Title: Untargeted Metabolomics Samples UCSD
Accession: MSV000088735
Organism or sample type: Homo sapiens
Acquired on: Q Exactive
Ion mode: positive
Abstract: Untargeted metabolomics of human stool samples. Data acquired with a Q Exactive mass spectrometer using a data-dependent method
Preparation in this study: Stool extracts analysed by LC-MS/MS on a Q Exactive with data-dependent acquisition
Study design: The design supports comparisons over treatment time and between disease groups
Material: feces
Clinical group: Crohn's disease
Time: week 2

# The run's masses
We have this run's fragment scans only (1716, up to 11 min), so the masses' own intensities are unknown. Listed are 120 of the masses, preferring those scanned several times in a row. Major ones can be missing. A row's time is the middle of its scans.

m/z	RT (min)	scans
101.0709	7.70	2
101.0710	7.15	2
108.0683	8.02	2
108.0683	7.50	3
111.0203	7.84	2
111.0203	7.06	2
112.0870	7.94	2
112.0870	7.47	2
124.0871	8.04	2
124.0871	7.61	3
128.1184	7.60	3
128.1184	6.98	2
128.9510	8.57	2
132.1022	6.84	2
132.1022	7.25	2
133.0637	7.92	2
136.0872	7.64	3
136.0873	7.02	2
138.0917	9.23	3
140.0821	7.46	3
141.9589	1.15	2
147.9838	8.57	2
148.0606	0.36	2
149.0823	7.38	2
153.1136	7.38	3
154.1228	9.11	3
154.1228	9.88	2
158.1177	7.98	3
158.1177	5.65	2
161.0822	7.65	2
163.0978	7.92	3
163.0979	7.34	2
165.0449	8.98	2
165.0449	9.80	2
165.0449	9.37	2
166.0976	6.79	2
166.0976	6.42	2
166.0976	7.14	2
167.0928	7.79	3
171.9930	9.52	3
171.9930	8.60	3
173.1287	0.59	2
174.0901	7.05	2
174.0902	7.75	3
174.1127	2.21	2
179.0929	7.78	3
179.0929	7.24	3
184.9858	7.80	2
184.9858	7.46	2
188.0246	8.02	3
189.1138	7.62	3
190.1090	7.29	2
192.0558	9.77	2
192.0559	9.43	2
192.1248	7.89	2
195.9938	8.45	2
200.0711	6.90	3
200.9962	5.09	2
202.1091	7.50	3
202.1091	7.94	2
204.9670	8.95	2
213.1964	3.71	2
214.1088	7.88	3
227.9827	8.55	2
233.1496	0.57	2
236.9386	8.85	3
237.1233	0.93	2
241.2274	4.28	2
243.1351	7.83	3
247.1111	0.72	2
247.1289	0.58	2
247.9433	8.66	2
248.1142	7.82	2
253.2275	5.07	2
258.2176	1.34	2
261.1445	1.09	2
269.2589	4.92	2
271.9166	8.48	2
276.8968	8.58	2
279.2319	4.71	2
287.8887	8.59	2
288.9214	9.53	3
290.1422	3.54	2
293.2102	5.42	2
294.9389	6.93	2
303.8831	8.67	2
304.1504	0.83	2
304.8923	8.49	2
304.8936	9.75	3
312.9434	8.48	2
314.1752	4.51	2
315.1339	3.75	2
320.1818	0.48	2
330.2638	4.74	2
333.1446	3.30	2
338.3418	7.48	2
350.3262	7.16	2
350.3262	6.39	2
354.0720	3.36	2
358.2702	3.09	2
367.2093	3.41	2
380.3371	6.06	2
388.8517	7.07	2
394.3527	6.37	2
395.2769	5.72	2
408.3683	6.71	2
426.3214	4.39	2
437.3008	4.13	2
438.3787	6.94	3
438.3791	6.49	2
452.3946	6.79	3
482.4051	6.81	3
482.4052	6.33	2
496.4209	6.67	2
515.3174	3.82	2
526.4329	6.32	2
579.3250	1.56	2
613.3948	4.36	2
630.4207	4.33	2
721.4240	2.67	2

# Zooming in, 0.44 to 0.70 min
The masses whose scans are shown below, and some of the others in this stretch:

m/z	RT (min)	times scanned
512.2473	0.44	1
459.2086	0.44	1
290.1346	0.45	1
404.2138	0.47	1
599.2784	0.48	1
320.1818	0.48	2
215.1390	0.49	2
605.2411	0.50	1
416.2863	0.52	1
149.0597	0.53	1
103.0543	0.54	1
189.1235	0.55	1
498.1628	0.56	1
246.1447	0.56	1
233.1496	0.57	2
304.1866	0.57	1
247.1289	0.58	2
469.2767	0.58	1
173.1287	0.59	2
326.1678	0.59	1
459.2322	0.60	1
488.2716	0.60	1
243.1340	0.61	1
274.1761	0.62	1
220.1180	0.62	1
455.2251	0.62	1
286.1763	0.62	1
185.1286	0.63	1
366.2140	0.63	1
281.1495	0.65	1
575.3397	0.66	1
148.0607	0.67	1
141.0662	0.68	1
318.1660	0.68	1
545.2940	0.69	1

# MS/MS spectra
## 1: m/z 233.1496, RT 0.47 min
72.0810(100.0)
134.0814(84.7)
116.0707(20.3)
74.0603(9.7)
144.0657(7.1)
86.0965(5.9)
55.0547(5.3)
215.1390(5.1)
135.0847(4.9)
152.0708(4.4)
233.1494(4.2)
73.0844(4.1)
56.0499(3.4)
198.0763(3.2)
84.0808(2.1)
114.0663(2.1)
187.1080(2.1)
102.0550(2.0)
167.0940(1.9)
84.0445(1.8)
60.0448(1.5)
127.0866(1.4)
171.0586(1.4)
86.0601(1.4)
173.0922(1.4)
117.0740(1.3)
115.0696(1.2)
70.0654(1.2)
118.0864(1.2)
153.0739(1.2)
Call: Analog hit: Val-Glu | CC(C)C(N)C(=O)NC(CCC(=O)O)C(=O)O | [M+H]+ | delta -13.9793 | +H2 -O. That gives C10H20N2O4 ([M+H]+). Reads as a carbonyl reduced to CH2. The formula is firmer than the structure.
Fragment ions:
233.1494 = precursor
134.0814 = C5H12NO3+ loss of C5H9NO
116.0707 = C5H10NO2+ loss of C5H11NO2
102.0550 = C4H8NO2+ loss of C6H13NO2
84.0445 = C4H6NO+ loss of C6H15NO3
72.0810 = C4H10N+ loss of C6H11NO4
70.0654 = C4H8N+ loss of C6H13NO4
55.0547 = C4H7+ loss of C6H14N2O4

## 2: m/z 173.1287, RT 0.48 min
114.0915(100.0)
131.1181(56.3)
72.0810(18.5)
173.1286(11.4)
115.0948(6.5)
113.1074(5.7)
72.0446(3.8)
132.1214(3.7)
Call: C8H16N2O2, seen as [M+H]+. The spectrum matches N-(4-acetamidobutyl)acetamide, CC(=O)NCCCCNC(C)=O (MSI level 2).
Fragment ions:
173.1286 = precursor
131.1181 = C6H15N2O+ loss of C2H2O
114.0915 = C6H12NO+ (*CCCCNC(C)=O)
113.1074 = C6H13N2+ loss of C2H4O2
72.0810 = C4H10N+ loss of C4H7NO2
72.0446 = C3H6NO+ loss of C5H11NO

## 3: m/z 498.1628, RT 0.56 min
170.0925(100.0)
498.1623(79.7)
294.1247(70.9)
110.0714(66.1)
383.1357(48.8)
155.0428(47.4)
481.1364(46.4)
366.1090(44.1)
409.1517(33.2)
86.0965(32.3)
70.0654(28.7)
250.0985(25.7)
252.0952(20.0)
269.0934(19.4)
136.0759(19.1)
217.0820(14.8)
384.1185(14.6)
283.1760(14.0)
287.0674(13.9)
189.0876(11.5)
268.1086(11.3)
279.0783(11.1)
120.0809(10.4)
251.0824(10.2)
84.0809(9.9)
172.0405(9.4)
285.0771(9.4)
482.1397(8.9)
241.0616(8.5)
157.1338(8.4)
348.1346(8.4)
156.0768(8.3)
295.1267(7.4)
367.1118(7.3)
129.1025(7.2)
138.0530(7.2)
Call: C18H29N5NaO8S+; most likely C18H29N5O8S as [M+Na]+. No structure assigned. Class: Carboxylic acids and derivatives. Another ion of the same compound would help confirm this.
Fragment ions:
498.1623 = precursor
481.1364 = C18H26N4NaO8S+ loss of NH3
409.1517 = C16H26N4NaO5S+ loss of C2H3NO3
384.1185 = C11H22N5O8S+ loss of C7H7Na
383.1357 = C14H24N4NaO5S+ loss of C4H5NO3
279.0783 = C11H16N2NaO3S+
217.0820 = C8H13N2O5+
189.0876 = C7H13N2O4+
170.0925 = C7H12N3O2+
157.1338 = C8H17N2O+
156.0768 = C6H10N3O2+
155.0428 = C4H8N2NaO3+
138.0530 = C5H9NNaO2+
136.0759 = C8H10NO+
129.1025 = C6H13N2O+
120.0809 = C8H10N+
110.0714 = C5H8N3+
86.0965 = C5H12N+
84.0809 = C5H10N+
70.0654 = C4H8N+

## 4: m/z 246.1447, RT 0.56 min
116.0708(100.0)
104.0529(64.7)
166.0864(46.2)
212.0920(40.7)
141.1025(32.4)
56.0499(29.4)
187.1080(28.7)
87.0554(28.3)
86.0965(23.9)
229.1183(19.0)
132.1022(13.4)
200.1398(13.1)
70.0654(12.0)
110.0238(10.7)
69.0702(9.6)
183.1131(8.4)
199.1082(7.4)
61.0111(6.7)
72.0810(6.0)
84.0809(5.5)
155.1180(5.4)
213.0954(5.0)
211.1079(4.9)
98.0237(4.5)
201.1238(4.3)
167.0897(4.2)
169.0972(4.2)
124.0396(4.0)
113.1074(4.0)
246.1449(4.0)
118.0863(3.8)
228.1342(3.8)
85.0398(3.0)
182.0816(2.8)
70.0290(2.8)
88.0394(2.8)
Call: C10H20N3O4+; most likely C10H19N3O4 as [M+H]+. No structure assigned.
Fragment ions:
246.1449 = precursor
229.1183 = C10H17N2O4+ loss of NH3
211.1079 = C10H15N2O3+ loss of H2O + NH3
201.1238 = C9H17N2O3+ loss of CH3NO
200.1398 = C9H18N3O2+ loss of CH2O2
199.1082 = C9H15N2O3+ loss of CH5NO
187.1080 = C8H15N2O3+ loss of C2H5NO
183.1131 = C9H15N2O2+ loss of CH5NO2
169.0972 = C8H13N2O2+ loss of C2H7NO2
166.0864 = C9H12NO2+
155.1180 = C8H15N2O+ loss of C2H5NO3
141.1025 = C7H13N2O+ loss of C3H7NO3
132.1022 = C6H14NO2+ loss of C4H6N2O2
124.0396 = C6H6NO2+
116.0708 = C5H10NO2+ loss of C5H10N2O2
113.1074 = C6H13N2+ loss of C4H7NO4
110.0238 = C5H4NO2+
98.0237 = C4H4NO2+ loss of C6H16N2O2
87.0554 = C3H7N2O+ loss of C7H13NO3
86.0965 = C5H12N+ loss of C5H8N2O4
84.0809 = C5H10N+ loss of C5H10N2O4
72.0810 = C4H10N+ loss of C6H10N2O4
70.0654 = C4H8N+ loss of C6H12N2O4
69.0702 = C5H9+ loss of C5H11N3O4
56.0499 = C3H6N+ loss of C7H14N2O4
Structure candidates for C10H19N3O4 [M+H]+, most likely first:
Asparaginyl-Isoleucine, CCC(C)C(NC(=O)C(N)CC(N)=O)C(=O)O: 7%
Asn-Leu, CC(C)CC(NC(=O)C(N)CC(N)=O)C(=O)O: 5%
something else: 88%

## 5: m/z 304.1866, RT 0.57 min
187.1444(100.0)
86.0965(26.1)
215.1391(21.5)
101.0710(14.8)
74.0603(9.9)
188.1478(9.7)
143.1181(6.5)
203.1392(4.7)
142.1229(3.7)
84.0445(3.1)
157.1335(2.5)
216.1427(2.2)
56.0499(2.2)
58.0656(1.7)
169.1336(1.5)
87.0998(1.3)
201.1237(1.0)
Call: C13H26N3O5+; most likely C13H25N3O5 as [M+H]+. No structure assigned.
Fragment ions:
215.1391 = C10H19N2O3+ loss of C3H7NO2
203.1392 = C9H19N2O3+ loss of C4H7NO2
187.1444 = C9H19N2O2+ loss of C4H7NO3
143.1181 = C7H15N2O+ loss of C6H11NO4
101.0710 = C4H9N2O+
86.0965 = C5H12N+
74.0603 = C3H8NO+
Structure candidates for C13H25N3O5 [M+H]+, most likely first:
Thr-Leu-Ala, CC(C)CC(NC(=O)C(N)C(C)O)C(=O)NC(C)C(=O)O: 29%
Thr-Ile-Ala, CCC(C)C(NC(=O)C(N)C(C)O)C(=O)NC(C)C(=O)O: 12%
something else: 59%

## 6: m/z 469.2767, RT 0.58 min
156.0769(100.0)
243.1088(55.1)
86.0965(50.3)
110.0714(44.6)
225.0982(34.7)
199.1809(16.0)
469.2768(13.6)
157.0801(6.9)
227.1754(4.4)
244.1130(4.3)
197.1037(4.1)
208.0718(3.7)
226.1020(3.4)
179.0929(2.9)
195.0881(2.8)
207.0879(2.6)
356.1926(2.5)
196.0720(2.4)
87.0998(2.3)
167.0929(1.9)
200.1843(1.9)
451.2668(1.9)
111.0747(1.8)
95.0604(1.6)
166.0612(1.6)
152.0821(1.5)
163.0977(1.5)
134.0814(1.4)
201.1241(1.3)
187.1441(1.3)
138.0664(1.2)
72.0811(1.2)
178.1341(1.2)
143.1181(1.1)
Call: Composition C21H37N6O6+; not identified further.
Fragment ions:
469.2768 = precursor
243.1088 = C9H15N4O4+
227.1754 = C12H23N2O2+
225.0982 = C9H13N4O3+
199.1809 = C11H23N2O+
197.1037 = C8H13N4O2+
156.0769 = C6H10N3O2+
110.0714 = C5H8N3+
86.0965 = C5H12N+

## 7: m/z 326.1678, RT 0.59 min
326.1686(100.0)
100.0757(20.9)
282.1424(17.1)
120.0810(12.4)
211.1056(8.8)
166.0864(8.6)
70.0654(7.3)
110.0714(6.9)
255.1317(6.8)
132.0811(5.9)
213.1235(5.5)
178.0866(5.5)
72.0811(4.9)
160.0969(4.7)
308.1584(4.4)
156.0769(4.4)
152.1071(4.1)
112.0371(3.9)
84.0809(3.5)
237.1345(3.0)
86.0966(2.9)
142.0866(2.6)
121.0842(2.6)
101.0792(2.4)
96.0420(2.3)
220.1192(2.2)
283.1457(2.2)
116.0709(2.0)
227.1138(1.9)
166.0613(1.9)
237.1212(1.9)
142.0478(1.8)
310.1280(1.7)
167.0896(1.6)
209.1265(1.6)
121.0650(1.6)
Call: Elutes with scan 5, and the two masses fit one molecule, C13H25N3O5, as [M+H]+ there and [M+Na]+ here. So this ion is probably C13H25N3NaO5+.
Fragment ions:
326.1686 = precursor
308.1584 = C13H23N3NaO4+ loss of H2O
282.1424 = C11H21N3NaO4+ loss of C2H4O
255.1317 = C10H20N2NaO4+ loss of C3H5NO
237.1212 = C10H18N2NaO3+ loss of C3H7NO2
220.1192 = C9H18NO5+ loss of C4H7N2Na
213.1235 = C10H17N2O3+ loss of C3H8NNaO2
211.1056 = C8H16N2NaO3+ loss of C5H9NO2
209.1265 = C9H18N2NaO2+ loss of C4H7NO3
178.0866 = C10H12NO2+
166.0864 = C9H12NO2+
166.0613 = C7H8N3O2+
160.0969 = C7H14NO3+ loss of C6H11N2NaO2
156.0769 = C6H10N3O2+ loss of C7H15NaO3
152.1071 = C9H14NO+ loss of C4H11N2NaO4
142.0866 = C7H12NO2+ loss of C6H13N2NaO3
142.0478 = C4H9NNaO3+ loss of C9H16N2O2
132.0811 = C9H10N+
121.0650 = C8H9O+
120.0810 = C8H10N+
116.0709 = C5H10NO2+
112.0371 = C3H7NNaO2+
110.0714 = C5H8N3+
100.0757 = C5H10NO+
96.0420 = C3H7NNaO+
86.0966 = C5H12N+
84.0809 = C5H10N+
72.0811 = C4H10N+
70.0654 = C4H8N+

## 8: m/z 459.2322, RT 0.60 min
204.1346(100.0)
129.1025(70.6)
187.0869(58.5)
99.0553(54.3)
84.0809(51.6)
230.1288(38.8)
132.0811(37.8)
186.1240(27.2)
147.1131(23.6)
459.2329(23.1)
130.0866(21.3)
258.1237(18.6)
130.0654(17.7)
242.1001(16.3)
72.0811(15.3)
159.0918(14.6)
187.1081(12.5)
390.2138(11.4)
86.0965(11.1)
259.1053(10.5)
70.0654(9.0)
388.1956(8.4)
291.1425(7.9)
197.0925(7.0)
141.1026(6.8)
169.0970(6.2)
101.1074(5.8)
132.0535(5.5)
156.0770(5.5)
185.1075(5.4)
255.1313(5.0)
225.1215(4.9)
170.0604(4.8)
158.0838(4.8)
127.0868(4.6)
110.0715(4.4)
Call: C20H32N6NaO5+; most likely C20H32N6O5 as [M+Na]+. No structure assigned. This scan alone may not settle the call.
Fragment ions:
459.2329 = precursor
390.2138 = C19H28N5O4+ loss of CH4NNaO
388.1956 = C17H27N5NaO4+ loss of C3H5NO
259.1053 = C12H16N2NaO3+
258.1237 = C14H16N3O2+
255.1313 = C10H20N2NaO4+
242.1001 = C9H17NNaO5+
230.1288 = C13H16N3O+
225.1215 = C9H18N2NaO3+
204.1346 = C8H18N3O3+
197.0925 = C9H13N2O3+
187.1081 = C8H15N2O3+
187.0869 = C11H11N2O+
186.1240 = C8H16N3O2+
185.1075 = C12H13N2+
170.0604 = C11H8NO+
169.0970 = C8H13N2O2+
159.0918 = C10H11N2+
156.0770 = C6H10N3O2+
147.1131 = C6H15N2O2+
141.1026 = C7H13N2O+
132.0811 = C9H10N+
132.0535 = C5H7N3Na+
130.0866 = C6H12NO2+
130.0654 = C9H8N+
129.1025 = C6H13N2O+
127.0868 = C6H11N2O+
110.0715 = C5H8N3+
101.1074 = C5H13N2+
99.0553 = C4H7N2O+
86.0965 = C5H12N+
84.0809 = C5H10N+
72.0811 = C4H10N+
70.0654 = C4H8N+
Structure candidates for C20H32N6O5 [M+Na]+, most likely first:
CCC(C)C(NC(=O)C(N)Cc1cnc[nH]1)C(=O)N1CCCC1C(=O)NC(C)C(=O)O (in silico): 6%
CC(C)CC(NC(=O)C(N)Cc1cnc[nH]1)C(=O)N1CCCC1C(=O)NC(C)C(=O)O (in silico): 4%
something else: 90%

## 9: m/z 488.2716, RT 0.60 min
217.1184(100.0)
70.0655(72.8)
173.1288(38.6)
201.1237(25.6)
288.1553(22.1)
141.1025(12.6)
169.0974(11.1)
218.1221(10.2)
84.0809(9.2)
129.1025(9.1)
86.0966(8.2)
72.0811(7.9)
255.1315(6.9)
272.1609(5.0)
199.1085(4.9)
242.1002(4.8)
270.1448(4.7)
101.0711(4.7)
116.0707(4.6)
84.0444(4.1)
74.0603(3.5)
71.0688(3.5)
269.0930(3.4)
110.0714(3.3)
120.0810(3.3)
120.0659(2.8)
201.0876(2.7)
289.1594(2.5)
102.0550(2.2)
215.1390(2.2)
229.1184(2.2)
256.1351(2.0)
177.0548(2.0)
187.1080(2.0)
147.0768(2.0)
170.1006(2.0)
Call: C21H38N5O8+; most likely C21H37N5O8 as [M+H]+. No structure assigned.
Fragment ions:
288.1553 = C12H22N3O5+
272.1609 = C12H22N3O4+
270.1448 = C12H20N3O4+
217.1184 = C9H17N2O4+
201.1237 = C9H17N2O3+
199.1085 = C9H15N2O3+
173.1288 = C8H17N2O2+
169.0974 = C8H13N2O2+
141.1025 = C7H13N2O+
129.1025 = C6H13N2O+
116.0707 = C5H10NO2+
101.0711 = C4H9N2O+
86.0966 = C5H12N+
84.0809 = C5H10N+
84.0444 = C4H6NO+
72.0811 = C4H10N+
70.0655 = C4H8N+

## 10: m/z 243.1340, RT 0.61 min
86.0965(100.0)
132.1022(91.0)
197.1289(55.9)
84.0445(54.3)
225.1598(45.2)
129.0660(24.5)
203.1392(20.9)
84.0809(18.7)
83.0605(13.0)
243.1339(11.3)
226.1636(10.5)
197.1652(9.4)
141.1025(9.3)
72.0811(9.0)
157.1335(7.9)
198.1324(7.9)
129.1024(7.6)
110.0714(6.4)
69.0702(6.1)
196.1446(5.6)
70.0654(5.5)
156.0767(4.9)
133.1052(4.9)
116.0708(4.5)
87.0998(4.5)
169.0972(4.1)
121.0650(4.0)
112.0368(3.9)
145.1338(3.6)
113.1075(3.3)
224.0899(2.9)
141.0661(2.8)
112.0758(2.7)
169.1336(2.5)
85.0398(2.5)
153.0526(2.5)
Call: Composition C11H19N2O4+; not identified further.
Fragment ions:
243.1339 = precursor
197.1289 = C10H17N2O2+ loss of CH2O2
169.0972 = C8H13N2O2+ loss of C3H6O2
157.1335 = C8H17N2O+ loss of C3H2O3
141.1025 = C7H13N2O+ loss of C4H6O3
132.1022 = C6H14NO2+ loss of C5H5NO2
129.1024 = C6H13N2O+ loss of C5H6O3
129.0660 = C5H9N2O2+ loss of C6H10O2
121.0650 = C8H9O+ loss of C3H10N2O3
116.0708 = C5H10NO2+ loss of C6H9NO2
86.0965 = C5H12N+ loss of C6H7NO4
84.0809 = C5H10N+ loss of C6H9NO4
84.0445 = C4H6NO+ loss of C7H13NO3
83.0605 = C4H7N2+ loss of C7H12O4
72.0811 = C4H10N+ loss of C7H9NO4
70.0654 = C4H8N+ loss of C7H11NO4
69.0702 = C5H9+ loss of C6H10N2O4

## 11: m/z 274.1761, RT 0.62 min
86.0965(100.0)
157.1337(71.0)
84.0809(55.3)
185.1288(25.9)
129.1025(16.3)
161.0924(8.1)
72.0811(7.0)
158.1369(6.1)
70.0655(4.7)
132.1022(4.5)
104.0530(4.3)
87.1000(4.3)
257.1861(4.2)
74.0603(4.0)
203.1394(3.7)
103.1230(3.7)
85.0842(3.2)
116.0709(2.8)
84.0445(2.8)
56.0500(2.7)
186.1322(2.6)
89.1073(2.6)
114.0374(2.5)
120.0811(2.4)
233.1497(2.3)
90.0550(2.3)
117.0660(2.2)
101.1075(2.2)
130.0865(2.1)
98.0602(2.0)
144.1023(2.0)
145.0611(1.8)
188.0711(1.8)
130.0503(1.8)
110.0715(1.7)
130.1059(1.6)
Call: C12H24N3O4+; most likely C12H23N3O4 as [M+H]+. No structure assigned.
Fragment ions:
185.1288 = C9H17N2O2+ loss of C3H7NO2
161.0924 = C6H13N2O3+ loss of C6H11NO
157.1337 = C8H17N2O+ loss of C4H7NO3
132.1022 = C6H14NO2+ loss of C6H10N2O2
129.1025 = C6H13N2O+ loss of C6H11NO3
86.0965 = C5H12N+ loss of C7H12N2O4
84.0809 = C5H10N+ loss of C7H14N2O4
74.0603 = C3H8NO+
72.0811 = C4H10N+
70.0655 = C4H8N+
Structure candidates for C12H23N3O4 [M+H]+, most likely first:
Ala-Leu-Ala, CC(C)CC(NC(=O)C(C)N)C(=O)NC(C)C(=O)O: 17%
Ala-Ile-Ala, CCC(C)C(NC(=O)C(C)N)C(=O)NC(C)C(=O)O: 10%
Ala-Ala-Ile, CCC(C)C(NC(=O)C(C)NC(=O)C(C)N)C(=O)O: 7%
Leu-Ala-Ala, CC(C)CC(N)C(=O)NC(C)C(=O)NC(C)C(=O)O: 4%
something else: 62%

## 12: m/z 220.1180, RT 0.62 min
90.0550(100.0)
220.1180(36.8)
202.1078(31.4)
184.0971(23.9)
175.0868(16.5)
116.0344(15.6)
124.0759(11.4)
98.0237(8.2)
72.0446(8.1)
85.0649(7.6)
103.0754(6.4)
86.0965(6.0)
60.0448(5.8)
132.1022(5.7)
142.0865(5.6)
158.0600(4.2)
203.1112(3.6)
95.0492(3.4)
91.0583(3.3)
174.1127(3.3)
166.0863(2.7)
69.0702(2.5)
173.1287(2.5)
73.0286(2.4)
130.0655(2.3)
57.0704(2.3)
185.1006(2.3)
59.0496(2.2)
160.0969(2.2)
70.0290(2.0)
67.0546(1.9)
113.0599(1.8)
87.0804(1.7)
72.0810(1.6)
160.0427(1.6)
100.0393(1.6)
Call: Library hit: pantothenic acid; C9H17NO5; [M+H]+; CC(C)(CO)C(O)C(=O)NCCC(=O)O.
Fragment ions:
220.1180 = precursor
202.1078 = C9H16NO4+ loss of H2O
184.0971 = C9H14NO3+ loss of 2 H2O
174.1127 = C8H16NO3+ loss of CH2O2
166.0863 = C9H12NO2+ loss of 3 H2O
160.0969 = C7H14NO3+ (*CNC(=O)C(O)C(C)(C)CO)
142.0865 = C7H12NO2+ loss of C2H6O3
124.0759 = C7H10NO+
116.0344 = C4H6NO3+ (*C(=O)NCCC(=O)O)
113.0599 = C6H9O2+ loss of C3H9NO3
103.0754 = C5H11O2+ (*C(O)C(C)(C)CO)
100.0393 = C4H6NO2+ loss of C5H12O3
98.0237 = C4H4NO2+
95.0492 = C6H7O+
90.0550 = C3H8NO2+ loss of C6H10O3
87.0804 = C5H11O+ loss of C4H7NO4
86.0965 = C5H12N+ loss of C4H6O5
85.0649 = C5H9O+ loss of C4H9NO4
73.0286 = C3H5O2+ loss of C6H13NO3
72.0446 = C3H6NO+ loss of C6H12O4
70.0290 = C3H4NO+ loss of C6H14O4
69.0702 = C5H9+ loss of C4H9NO5
67.0546 = C5H7+ loss of C4H11NO5
59.0496 = C3H7O+ loss of C6H11NO4
57.0704 = C4H9+ loss of C5H9NO5

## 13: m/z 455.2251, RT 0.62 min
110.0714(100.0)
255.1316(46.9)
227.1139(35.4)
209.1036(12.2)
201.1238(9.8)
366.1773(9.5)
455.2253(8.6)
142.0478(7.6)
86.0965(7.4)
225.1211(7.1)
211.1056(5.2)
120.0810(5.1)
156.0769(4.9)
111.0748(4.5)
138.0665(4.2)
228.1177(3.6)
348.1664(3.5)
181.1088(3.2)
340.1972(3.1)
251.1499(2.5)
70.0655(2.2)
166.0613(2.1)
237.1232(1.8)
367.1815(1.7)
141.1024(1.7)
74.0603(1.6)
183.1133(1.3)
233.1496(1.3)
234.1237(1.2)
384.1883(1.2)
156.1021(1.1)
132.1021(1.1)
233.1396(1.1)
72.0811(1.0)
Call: C19H31N6O7+; most likely C19H30N6O7 as [M+H]+. No structure assigned.
Fragment ions:
455.2253 = precursor
366.1773 = C16H24N5O5+ loss of C3H7NO2
227.1139 = C9H15N4O3+
209.1036 = C9H13N4O2+
201.1238 = C9H17N2O3+
156.0769 = C6H10N3O2+
138.0665 = C6H8N3O+
120.0810 = C8H10N+
110.0714 = C5H8N3+
86.0965 = C5H12N+
Structure candidates for C19H30N6O7 [M+H]+, most likely first:
CC(C)CC(NC(=O)C(N)CC(=O)O)C(=O)NC(Cc1cnc[nH]1)C(=O)NC(C)C(=O)O (in silico): 9%
CCC(C)C(NC(=O)C(N)CC(=O)O)C(=O)NC(Cc1cnc[nH]1)C(=O)NC(C)C(=O)O (in silico): 6%
something else: 85%

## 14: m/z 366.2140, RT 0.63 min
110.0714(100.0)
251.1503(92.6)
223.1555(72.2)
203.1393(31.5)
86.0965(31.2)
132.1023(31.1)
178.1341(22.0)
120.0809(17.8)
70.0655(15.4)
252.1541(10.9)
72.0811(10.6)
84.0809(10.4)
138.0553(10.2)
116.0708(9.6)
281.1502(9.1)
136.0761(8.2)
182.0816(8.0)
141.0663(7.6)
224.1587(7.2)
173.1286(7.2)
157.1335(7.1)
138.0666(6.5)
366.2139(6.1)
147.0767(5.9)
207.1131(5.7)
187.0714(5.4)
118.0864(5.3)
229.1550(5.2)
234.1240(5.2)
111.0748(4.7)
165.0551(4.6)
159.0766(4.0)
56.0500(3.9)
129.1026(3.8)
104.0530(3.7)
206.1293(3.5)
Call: [M+H]+ of C17H27N5O4; a weak lead is CC(C)CC(N)C(=O)NC(Cc1cnc[nH]1)C(=O)N1CCCC1C(=O)O or something close to it.
Fragment ions:
366.2139 = precursor
281.1502 = C14H21N2O4+ loss of C3H7N3
251.1503 = C12H19N4O2+ loss of C5H9NO2
234.1240 = C12H16N3O2+ loss of C5H12N2O2
229.1550 = C11H21N2O3+ loss of C6H7N3O
223.1555 = C11H19N4O+ loss of C6H9NO3
207.1131 = C11H15N2O2+ loss of C6H13N3O2
203.1393 = C9H19N2O3+ loss of C8H9N3O
187.0714 = C7H11N2O4+ loss of C10H17N3
182.0816 = C9H12NO3+ loss of C8H16N4O
178.1341 = C10H16N3+ loss of C7H12N2O4
173.1286 = C8H17N2O2+ loss of C9H11N3O2
165.0551 = C9H9O3+
159.0766 = C6H11N2O3+
157.1335 = C8H17N2O+
147.0767 = C5H11N2O3+
141.0663 = C6H9N2O2+
138.0666 = C6H8N3O+
138.0553 = C7H8NO2+
136.0761 = C8H10NO+
132.1023 = C6H14NO2+
120.0809 = C8H10N+
118.0864 = C5H12NO2+
116.0708 = C5H10NO2+
110.0714 = C5H8N3+
86.0965 = C5H12N+
84.0809 = C5H10N+
72.0811 = C4H10N+
70.0655 = C4H8N+
Structure candidates for C17H27N5O4 [M+H]+, most likely first:
CC(C)CC(N)C(=O)NC(Cc1cnc[nH]1)C(=O)N1CCCC1C(=O)O: 4%
CC(C)CC(NC(=O)C(N)Cc1cnc[nH]1)C(=O)N1CCCC1C(=O)O: 4%
CCC(C)C(NC(=O)C(N)Cc1cnc[nH]1)C(=O)N1CCCC1C(=O)O: 4%
something else: 88%

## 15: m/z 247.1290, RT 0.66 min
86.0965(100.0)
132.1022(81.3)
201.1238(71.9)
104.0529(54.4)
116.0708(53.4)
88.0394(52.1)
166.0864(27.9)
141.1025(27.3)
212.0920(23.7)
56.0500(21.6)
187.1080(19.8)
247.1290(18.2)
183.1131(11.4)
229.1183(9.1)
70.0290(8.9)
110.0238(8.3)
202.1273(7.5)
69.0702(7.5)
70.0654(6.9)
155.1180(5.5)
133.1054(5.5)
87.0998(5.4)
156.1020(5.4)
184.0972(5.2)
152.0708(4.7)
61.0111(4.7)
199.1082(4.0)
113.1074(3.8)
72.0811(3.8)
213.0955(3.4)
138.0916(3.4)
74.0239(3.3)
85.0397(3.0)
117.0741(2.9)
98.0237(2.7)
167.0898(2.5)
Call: Composition C10H19N2O5+; not identified further.
Fragment ions:
247.1290 = precursor
229.1183 = C10H17N2O4+ loss of H2O
212.0920 = C10H14NO4+ loss of H2O + NH3
201.1238 = C9H17N2O3+ loss of CH2O2
187.1080 = C8H15N2O3+ loss of C2H4O2
184.0972 = C9H14NO3+ loss of CH5NO2
183.1131 = C9H15N2O2+ loss of CH2O2 + H2O
166.0864 = C9H12NO2+
156.1020 = C8H14NO2+ loss of C2H5NO3
155.1180 = C8H15N2O+ loss of C2H4O4
152.0708 = C8H10NO2+
141.1025 = C7H13N2O+ loss of C3H6O4
132.1022 = C6H14NO2+ loss of C4H5NO3
116.0708 = C5H10NO2+ loss of C5H9NO3
110.0238 = C5H4NO2+
88.0394 = C3H6NO2+ loss of C7H13NO3
86.0965 = C5H12N+ loss of C5H7NO5
70.0654 = C4H8N+ loss of C6H11NO5
70.0290 = C3H4NO+ loss of C7H15NO4
69.0702 = C5H9+ loss of C5H10N2O5
56.0500 = C3H6N+ loss of C7H13NO5

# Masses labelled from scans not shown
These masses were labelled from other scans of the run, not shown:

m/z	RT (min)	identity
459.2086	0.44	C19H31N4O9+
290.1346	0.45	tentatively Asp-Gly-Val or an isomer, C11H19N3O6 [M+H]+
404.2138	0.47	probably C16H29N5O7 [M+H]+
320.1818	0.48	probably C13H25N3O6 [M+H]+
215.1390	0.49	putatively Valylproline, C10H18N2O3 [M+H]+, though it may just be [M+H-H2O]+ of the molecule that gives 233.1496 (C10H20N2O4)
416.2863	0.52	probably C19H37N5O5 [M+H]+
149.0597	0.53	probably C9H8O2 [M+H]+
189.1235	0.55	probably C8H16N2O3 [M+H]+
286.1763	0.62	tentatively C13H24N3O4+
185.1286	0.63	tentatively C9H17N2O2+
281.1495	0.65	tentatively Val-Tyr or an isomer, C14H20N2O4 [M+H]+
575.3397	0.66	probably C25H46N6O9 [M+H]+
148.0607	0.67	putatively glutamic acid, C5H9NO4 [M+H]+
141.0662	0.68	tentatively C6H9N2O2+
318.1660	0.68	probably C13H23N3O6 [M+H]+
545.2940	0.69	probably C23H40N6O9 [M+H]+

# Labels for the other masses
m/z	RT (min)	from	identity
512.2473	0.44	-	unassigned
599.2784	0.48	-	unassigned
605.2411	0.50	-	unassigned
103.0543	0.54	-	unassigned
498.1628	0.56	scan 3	probably C18H29N5O8S [M+Na]+
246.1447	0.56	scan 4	probably C10H19N3O4 [M+H]+
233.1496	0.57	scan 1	probably C10H20N2O4 [M+H]+
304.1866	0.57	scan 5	probably C13H25N3O5 [M+H]+
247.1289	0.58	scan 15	C10H19N2O5+
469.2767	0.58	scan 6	C21H37N6O6+
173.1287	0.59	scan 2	putatively N-(4-acetamidobutyl)acetamide, C8H16N2O2 [M+H]+
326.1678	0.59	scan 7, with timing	probably [M+Na]+ of the molecule that gives 304.1866 (C13H25N3O5)
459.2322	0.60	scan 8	probably C20H32N6O5 [M+Na]+
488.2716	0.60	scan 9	probably C21H37N5O8 [M+H]+
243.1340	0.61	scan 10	C11H19N2O4+
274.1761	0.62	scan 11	probably C12H23N3O4 [M+H]+
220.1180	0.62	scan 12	putatively pantothenic acid, C9H17NO5 [M+H]+
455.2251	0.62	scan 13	probably C19H30N6O7 [M+H]+
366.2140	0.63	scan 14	tentatively CC(C)CC(N)C(=O)NC(Cc1cnc[nH]1)C(=O)N1CCCC1C(=O)O or an isomer, C17H27N5O4 [M+H]+

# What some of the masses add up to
- At 0.57 min, 2 masses probably come from one molecule, C13H25N3O5: 304.1866 [M+H]+ and 326.1678 [M+Na]+.